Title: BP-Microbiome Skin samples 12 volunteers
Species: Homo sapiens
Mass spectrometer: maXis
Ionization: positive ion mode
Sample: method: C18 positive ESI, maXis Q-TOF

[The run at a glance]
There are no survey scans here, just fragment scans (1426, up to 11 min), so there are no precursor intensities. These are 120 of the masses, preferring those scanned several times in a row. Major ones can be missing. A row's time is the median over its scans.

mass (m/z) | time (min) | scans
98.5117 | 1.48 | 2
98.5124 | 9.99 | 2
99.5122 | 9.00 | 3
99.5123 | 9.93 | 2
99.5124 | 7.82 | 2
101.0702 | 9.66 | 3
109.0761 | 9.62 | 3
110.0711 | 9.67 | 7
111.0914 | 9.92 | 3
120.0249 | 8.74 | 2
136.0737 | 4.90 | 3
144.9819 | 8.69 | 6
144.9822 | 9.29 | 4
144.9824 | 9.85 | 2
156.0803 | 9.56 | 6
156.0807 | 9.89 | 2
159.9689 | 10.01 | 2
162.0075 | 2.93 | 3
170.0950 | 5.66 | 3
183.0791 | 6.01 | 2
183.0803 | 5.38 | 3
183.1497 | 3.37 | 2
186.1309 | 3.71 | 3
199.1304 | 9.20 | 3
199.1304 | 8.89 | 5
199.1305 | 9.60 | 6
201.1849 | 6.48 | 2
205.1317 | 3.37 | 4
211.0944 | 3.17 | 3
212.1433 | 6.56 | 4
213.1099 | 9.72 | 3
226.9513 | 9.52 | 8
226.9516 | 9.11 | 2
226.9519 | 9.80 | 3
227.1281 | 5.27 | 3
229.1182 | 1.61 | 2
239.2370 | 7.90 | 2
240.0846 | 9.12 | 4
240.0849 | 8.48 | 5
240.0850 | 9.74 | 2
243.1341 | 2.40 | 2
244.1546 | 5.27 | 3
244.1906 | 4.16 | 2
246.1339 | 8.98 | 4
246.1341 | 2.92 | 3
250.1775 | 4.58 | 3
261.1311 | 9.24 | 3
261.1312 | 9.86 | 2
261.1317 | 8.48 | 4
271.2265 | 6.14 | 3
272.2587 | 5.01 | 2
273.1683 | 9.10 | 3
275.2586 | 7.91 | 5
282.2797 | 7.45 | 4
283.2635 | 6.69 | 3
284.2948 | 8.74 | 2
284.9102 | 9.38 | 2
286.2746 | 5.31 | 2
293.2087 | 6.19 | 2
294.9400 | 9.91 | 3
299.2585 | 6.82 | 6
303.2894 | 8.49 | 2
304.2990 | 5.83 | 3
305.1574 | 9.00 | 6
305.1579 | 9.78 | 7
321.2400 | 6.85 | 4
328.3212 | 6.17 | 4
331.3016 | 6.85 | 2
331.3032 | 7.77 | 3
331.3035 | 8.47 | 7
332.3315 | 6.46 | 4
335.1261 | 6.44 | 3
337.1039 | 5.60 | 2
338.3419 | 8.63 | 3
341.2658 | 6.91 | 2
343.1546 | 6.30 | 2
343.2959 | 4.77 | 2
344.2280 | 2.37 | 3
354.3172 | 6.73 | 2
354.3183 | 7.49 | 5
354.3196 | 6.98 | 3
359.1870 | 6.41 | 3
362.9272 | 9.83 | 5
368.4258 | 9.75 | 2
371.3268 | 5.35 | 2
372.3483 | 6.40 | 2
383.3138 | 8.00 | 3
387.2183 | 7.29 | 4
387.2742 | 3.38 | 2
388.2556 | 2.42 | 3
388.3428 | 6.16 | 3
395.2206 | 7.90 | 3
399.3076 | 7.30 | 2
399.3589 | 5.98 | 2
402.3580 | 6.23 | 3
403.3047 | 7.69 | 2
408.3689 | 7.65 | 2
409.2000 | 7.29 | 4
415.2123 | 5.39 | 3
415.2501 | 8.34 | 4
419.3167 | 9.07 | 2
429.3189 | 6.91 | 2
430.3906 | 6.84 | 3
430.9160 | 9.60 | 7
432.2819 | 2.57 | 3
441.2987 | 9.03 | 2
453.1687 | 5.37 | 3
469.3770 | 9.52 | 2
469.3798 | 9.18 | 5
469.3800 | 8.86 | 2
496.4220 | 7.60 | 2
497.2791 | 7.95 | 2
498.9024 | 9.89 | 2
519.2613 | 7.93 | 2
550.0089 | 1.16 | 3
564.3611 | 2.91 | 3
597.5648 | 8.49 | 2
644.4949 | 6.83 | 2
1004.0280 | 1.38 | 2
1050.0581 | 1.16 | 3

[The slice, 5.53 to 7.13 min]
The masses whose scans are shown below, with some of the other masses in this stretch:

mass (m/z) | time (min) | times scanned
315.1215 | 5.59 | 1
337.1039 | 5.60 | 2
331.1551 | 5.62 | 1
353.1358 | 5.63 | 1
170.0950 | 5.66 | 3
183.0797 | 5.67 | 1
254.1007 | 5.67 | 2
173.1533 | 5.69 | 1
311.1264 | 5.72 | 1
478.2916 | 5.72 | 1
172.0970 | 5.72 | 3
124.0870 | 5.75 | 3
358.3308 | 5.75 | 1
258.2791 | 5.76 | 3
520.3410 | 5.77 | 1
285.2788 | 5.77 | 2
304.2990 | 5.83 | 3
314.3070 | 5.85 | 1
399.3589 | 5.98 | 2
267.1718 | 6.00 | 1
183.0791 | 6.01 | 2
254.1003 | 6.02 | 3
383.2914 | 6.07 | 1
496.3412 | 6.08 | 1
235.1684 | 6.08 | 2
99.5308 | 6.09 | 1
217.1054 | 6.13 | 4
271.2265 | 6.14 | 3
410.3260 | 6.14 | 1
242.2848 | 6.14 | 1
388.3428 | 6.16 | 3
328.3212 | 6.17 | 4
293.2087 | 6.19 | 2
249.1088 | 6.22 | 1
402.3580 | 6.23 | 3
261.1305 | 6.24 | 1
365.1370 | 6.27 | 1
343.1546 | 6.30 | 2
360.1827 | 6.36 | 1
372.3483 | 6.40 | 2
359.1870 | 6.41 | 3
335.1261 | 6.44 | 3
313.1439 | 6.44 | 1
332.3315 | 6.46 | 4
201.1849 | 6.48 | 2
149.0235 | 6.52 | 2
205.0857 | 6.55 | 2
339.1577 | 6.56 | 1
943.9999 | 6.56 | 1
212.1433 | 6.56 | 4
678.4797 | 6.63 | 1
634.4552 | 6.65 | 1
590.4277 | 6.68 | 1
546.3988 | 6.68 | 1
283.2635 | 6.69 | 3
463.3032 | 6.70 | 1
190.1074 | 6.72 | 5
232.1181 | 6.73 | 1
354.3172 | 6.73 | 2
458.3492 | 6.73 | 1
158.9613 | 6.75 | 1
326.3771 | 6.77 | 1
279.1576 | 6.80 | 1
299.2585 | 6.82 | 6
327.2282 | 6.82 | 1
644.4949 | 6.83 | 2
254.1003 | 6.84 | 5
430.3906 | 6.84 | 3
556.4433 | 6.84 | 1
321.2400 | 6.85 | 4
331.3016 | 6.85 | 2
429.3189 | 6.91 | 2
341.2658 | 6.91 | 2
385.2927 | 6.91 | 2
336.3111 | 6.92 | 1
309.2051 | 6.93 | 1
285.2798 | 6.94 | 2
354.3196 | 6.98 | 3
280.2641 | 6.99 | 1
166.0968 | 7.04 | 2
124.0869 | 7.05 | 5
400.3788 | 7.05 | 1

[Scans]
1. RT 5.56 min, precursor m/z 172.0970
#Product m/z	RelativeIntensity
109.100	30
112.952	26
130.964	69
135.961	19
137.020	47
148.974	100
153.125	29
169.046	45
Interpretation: Ion formula probably C8H14NO3+. Much of the strong signal is not assigned to this ion.

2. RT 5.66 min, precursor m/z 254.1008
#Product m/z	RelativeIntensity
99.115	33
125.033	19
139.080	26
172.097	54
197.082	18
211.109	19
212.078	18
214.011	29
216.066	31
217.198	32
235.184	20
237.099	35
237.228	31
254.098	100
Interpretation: The ion is C10H17NNaO5+. This ion alone may not settle the call.

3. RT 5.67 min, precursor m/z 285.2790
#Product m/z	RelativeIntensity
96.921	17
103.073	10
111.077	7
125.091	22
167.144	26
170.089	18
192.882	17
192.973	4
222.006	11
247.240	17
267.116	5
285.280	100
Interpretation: Ion formula probably C18H37O2+.

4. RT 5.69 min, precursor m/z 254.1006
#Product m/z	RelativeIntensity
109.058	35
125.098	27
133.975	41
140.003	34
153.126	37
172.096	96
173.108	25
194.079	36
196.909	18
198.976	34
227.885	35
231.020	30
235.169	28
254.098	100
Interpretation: The ion is C10H17NNaO5+. This ion alone may not settle the call. Much of the strong signal is not assigned to this ion.

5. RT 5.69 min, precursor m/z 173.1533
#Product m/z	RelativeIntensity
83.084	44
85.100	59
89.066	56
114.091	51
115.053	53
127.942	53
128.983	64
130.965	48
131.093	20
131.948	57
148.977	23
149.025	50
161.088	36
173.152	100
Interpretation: The ion is C10H21O2+. This scan alone may not settle the call.

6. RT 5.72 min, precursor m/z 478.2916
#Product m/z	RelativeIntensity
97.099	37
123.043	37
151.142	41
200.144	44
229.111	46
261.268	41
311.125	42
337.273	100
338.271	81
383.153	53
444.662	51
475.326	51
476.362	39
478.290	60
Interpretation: LPE 18:2, C23H44NO7P, [M+H]+; lysophosphatidylethanolamine by its class-specific fragments.
Peak assignments: 123.043: C7H7O2+; 200.144: C14H18N+; 311.125: C12H24O7P+ (C11H21N lost); 337.273: C21H37O3+ (C2H8NO4P lost); 338.271: C20H36NO3+ (C3H9O4P lost); 478.290: C23H45NO7P+ precursor

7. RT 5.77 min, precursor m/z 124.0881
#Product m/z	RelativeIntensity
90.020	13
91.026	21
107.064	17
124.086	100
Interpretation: Ion formula probably C6H10N3+. This scan alone may not settle the call.

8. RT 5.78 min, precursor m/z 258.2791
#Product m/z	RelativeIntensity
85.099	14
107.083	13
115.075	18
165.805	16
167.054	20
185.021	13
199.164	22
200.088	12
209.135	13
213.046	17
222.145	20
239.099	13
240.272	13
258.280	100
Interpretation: Ion formula probably C16H36NO+. This scan alone may not settle the call. Much of the strong signal is not assigned to this ion.

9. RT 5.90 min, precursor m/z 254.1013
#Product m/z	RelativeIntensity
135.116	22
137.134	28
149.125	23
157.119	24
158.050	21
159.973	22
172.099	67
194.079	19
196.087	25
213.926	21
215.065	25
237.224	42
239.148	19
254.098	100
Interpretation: Neutral losses: C2H4O2 to 194.079.

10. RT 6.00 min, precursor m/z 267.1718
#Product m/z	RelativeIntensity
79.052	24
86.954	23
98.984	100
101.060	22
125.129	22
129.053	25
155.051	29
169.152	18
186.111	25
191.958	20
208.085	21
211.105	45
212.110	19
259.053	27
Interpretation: [M+H]+ of C12H27O4P; a weak lead is Tributyl phosphate, CCCCOP(=O)(OCCCC)OCCCC or something close to it. Much of the strong signal is not assigned to this ion.

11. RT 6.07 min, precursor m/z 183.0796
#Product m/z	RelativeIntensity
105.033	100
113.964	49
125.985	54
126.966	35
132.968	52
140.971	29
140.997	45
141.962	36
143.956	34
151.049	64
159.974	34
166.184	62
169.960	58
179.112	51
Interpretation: Ion formula probably C11H12NaO+. This ion alone may not settle the call. Much of the strong signal is not assigned to this ion.

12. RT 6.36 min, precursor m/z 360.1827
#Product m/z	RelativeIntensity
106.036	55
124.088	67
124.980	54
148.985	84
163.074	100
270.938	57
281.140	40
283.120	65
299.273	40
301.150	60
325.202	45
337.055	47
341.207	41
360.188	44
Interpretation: Ion formula probably C20H26NO5+. This scan alone may not settle the call. Much of the strong signal is not assigned to this ion.

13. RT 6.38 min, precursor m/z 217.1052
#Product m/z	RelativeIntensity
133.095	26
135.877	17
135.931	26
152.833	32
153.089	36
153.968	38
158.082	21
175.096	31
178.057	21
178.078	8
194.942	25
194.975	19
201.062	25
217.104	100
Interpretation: Neutral losses: C2H2O to 175.096, CH2O2 + H2O to 153.089.

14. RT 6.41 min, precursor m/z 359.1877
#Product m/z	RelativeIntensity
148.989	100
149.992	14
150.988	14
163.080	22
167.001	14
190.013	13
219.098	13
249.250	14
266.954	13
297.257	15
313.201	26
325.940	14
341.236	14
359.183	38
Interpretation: Ion formula probably C21H27O5+. This scan alone may not settle the call. Much of the strong signal is not assigned to this ion.

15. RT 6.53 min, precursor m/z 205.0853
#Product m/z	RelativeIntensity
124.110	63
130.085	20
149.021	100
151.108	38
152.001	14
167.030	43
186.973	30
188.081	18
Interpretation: Ion formula probably C12H13O3+. Possibly formed in the source. Much of the strong signal is not assigned to this ion.

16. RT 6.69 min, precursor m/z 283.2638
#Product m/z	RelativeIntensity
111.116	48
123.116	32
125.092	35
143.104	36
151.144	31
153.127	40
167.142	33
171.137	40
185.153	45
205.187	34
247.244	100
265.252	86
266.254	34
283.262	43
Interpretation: The ion is C18H35O2+.
Peak assignments: 111.116: C8H15+ (C10H20O2 lost); 123.116: C9H15+ (C9H20O2 lost); 153.127: C10H17O+ (C8H18O lost); 167.142: C11H19O+ (C7H16O lost); 171.137: C10H19O2+ (C8H16 lost); 185.153: C11H21O2+ (C7H14 lost); 247.244: C18H31+ (2 H2O lost); 265.252: C18H33O+ (H2O lost); 283.262: C18H35O2+ precursor

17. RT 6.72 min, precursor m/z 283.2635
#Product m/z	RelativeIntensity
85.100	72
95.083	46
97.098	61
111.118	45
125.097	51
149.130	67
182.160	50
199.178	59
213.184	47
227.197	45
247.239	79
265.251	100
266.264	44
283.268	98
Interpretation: Fragments with one fitting formula: 111.118 C8H15+, 85.100 C6H13+.

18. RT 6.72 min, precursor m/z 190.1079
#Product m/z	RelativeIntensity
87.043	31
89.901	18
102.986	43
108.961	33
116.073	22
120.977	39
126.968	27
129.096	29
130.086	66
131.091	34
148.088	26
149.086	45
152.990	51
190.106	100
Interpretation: Ion formula probably C8H16NO4+. This spectrum alone may not be enough to confirm it. Much of the strong signal is not assigned to this ion.

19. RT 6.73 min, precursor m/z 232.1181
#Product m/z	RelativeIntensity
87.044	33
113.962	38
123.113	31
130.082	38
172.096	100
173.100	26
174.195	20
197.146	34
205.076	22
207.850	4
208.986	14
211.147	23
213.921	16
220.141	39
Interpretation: Ion formula probably C10H18NO5+. This spectrum alone may not be enough to confirm it.

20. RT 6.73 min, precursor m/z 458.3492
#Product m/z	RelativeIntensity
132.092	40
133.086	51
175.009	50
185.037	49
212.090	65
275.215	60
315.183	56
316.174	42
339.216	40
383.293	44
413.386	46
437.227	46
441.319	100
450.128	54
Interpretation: Ion formula probably C25H48NO6+. This scan alone may not settle the call. Much of the strong signal is not assigned to this ion.

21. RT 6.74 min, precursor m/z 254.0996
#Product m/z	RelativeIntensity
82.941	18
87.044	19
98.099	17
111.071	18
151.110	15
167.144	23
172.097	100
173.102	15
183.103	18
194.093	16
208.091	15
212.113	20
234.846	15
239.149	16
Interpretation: Fragments with one fitting formula: 87.044 C4H7O2+.

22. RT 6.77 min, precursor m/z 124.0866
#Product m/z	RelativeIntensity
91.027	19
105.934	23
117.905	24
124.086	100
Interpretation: Ion formula probably C6H10N3+. This scan alone may not settle the call.

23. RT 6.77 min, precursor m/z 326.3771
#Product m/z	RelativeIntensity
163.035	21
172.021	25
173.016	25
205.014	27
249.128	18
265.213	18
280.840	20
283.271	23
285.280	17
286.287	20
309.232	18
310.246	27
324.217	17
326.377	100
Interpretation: Ion formula probably C22H48N+. This scan alone may not settle the call. Much of the strong signal is not assigned to this ion.

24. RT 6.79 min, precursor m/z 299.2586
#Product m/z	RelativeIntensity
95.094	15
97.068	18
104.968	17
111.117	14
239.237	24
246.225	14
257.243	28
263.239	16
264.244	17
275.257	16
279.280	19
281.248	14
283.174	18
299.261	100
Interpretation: Ion formula probably C18H35O3+. Much of the strong signal is not assigned to this ion.

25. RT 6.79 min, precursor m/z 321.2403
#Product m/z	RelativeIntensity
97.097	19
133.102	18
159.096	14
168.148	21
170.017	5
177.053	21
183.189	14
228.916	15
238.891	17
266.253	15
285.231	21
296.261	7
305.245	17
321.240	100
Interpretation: Ion formula probably C18H34NaO3+. This ion alone may not settle the call.

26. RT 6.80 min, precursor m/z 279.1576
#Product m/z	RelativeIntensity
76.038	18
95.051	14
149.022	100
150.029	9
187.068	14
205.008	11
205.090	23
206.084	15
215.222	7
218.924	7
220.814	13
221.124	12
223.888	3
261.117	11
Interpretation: The ion is C16H23O4+. This scan alone may not settle the call.

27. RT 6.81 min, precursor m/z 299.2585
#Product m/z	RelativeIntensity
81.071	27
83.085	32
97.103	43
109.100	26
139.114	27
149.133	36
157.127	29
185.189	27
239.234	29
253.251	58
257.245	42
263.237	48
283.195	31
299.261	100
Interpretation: Neutral losses: 2 H2O to 263.237, CH2O2 to 253.251. Fragments with one fitting formula: 83.085 C6H11+, 81.071 C6H9+.

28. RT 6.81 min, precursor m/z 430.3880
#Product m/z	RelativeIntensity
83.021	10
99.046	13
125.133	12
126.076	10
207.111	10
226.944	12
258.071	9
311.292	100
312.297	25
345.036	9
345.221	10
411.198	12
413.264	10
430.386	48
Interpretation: [M]+ of C25H52NO4; a weak lead is bis(2-hydroxyethyl)-methyl-(2-octadecanoyloxyethyl)azanium, CCCCCCCCCCCCCCCCCC(=O)OCC[N+](C)(CCO)CCO or something close to it. This scan alone may not settle the call.
Peak assignments: 125.133: C9H17+; 311.292: C20H39O2+ (C5H13NO2 lost); 430.386: C25H52NO4+ precursor

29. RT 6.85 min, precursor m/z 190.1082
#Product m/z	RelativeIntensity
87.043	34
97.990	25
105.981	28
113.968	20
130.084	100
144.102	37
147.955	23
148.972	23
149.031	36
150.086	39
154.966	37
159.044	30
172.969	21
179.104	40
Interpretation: Ion formula probably C8H16NO4+. Much of the strong signal is not assigned to this ion.

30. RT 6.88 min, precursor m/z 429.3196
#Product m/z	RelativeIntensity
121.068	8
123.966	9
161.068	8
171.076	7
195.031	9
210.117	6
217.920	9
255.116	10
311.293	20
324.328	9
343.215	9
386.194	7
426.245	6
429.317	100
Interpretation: The ion is C22H46NaO6+. This ion alone may not settle the call.

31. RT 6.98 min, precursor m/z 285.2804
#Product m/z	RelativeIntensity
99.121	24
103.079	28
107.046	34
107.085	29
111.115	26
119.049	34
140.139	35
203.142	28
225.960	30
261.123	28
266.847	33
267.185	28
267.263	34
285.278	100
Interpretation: Ion formula probably C18H37O2+. This scan alone may not settle the call. Much of the strong signal is not assigned to this ion.

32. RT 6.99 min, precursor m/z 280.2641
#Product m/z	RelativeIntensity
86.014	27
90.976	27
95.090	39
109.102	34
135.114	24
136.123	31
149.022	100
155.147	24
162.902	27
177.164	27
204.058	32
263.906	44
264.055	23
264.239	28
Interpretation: Ion formula probably C18H34NO+. This scan alone may not settle the call. Much of the strong signal is not assigned to this ion.

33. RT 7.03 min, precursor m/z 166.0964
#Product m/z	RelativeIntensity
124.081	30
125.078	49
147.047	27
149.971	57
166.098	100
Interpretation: Ion formula probably C8H12N3O+. This scan alone may not settle the call.

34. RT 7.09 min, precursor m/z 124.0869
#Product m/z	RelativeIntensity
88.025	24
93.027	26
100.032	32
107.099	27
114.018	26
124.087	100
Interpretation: Ion formula probably C6H10N3+. This scan alone may not settle the call.

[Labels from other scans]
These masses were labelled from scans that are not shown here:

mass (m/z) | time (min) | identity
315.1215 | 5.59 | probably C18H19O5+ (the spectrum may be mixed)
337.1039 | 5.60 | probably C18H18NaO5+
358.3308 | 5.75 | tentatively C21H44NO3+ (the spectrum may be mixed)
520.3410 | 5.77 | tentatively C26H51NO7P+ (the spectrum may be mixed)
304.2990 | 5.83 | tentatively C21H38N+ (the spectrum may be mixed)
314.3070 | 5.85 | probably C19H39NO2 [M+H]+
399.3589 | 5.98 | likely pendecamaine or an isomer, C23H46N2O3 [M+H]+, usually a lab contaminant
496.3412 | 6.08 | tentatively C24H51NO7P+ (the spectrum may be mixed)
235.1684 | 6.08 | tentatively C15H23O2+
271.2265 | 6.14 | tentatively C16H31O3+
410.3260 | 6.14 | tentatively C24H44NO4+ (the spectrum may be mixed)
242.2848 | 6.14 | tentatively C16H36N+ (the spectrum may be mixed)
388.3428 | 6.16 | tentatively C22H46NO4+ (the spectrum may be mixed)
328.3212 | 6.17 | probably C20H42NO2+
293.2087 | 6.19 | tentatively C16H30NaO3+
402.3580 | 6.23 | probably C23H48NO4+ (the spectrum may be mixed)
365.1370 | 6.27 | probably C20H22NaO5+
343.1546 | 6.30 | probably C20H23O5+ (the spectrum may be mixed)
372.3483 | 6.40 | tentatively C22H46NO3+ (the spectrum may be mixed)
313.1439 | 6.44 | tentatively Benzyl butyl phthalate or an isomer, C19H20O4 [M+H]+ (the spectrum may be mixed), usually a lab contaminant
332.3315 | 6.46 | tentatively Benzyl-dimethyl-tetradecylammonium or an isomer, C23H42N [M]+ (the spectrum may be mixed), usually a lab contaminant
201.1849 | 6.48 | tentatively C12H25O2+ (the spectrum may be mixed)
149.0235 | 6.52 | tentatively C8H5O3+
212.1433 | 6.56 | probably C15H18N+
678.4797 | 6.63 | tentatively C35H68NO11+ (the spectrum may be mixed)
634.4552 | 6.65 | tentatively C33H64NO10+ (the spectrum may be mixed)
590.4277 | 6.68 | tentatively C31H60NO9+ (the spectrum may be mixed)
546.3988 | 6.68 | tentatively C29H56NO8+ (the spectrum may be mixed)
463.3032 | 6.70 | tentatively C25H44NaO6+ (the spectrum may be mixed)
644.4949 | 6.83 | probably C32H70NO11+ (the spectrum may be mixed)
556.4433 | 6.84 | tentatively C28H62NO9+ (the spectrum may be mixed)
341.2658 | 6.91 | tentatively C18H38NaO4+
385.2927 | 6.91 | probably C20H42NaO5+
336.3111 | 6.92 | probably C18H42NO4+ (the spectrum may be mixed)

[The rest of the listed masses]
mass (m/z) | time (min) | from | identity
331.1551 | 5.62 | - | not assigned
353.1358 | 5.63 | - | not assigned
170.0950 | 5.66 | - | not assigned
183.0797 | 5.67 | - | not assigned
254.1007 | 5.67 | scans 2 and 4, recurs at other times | probably C10H17NNaO5+ (perhaps background, or a peak's tail)
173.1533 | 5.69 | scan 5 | probably C10H21O2+
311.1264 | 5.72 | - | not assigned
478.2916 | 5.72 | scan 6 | LPE 18:2, C23H44NO7P [M+H]+
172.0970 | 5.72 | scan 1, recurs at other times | tentatively C8H14NO3+ (the spectrum may be mixed) (perhaps background, or a peak's tail)
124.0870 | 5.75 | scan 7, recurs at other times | tentatively C6H10N3+ (perhaps background, or a peak's tail)
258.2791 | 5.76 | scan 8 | tentatively C16H36NO+ (the spectrum may be mixed)
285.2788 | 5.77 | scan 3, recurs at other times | tentatively C18H37O2+ (perhaps background, or a peak's tail)
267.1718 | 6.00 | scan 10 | tentatively Tributyl phosphate or an isomer, C12H27O4P [M+H]+ (the spectrum may be mixed), usually a lab contaminant
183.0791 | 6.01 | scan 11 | tentatively C11H12NaO+ (the spectrum may be mixed)
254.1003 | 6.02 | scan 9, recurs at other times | not assigned (perhaps background, or a peak's tail)
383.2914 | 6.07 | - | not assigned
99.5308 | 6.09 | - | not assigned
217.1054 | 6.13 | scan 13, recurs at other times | not assigned (perhaps background, or a peak's tail)
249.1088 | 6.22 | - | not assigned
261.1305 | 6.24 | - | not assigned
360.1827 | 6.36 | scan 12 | tentatively C20H26NO5+ (the spectrum may be mixed)
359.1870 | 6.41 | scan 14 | tentatively C21H27O5+ (the spectrum may be mixed)
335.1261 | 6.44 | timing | probably [M+Na]+ of the molecule that gives 313.1439 (tentatively Benzyl butyl phthalate or an isomer), usually a lab contaminant
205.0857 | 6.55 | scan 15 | tentatively C12H13O3+ (the spectrum may be mixed)
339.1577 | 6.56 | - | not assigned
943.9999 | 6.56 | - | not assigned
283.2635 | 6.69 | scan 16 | C18H35O2+
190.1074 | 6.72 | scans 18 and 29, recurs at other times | tentatively C8H16NO4+ (the spectrum may be mixed) (perhaps background, or a peak's tail)
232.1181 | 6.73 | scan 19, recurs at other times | tentatively C10H18NO5+ (perhaps background, or a peak's tail)
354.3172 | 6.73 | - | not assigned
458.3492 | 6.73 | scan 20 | tentatively C25H48NO6+ (the spectrum may be mixed)
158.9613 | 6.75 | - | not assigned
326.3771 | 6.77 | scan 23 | tentatively C22H48N+ (the spectrum may be mixed)
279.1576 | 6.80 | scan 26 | probably C16H23O4+
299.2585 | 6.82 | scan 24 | tentatively C18H35O3+ (the spectrum may be mixed)
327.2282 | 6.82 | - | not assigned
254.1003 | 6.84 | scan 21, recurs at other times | not assigned (perhaps background, or a peak's tail)
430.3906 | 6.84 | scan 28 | tentatively bis(2-hydroxyethyl)-methyl-(2-octadecanoyloxyethyl)azanium or an isomer, C25H52NO4 [M]+, usually a lab contaminant
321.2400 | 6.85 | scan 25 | tentatively C18H34NaO3+
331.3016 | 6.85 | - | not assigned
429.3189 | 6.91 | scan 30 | probably C22H46NaO6+
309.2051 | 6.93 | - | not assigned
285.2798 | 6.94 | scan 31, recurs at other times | tentatively C18H37O2+ (the spectrum may be mixed) (perhaps background, or a peak's tail)
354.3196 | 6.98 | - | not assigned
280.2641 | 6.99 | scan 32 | tentatively C18H34NO+ (the spectrum may be mixed)
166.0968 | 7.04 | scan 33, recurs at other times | tentatively C8H12N3O+ (perhaps background, or a peak's tail)
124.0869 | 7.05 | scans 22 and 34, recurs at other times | tentatively C6H10N3+ (perhaps background, or a peak's tail)
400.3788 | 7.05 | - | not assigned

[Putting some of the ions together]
- At 6.44 min, 2 masses probably come from one molecule, tentatively Benzyl butyl phthalate or an isomer (C19H20O4), usually a lab contaminant: 313.1439 [M+H]+ and 335.1261 [M+Na]+.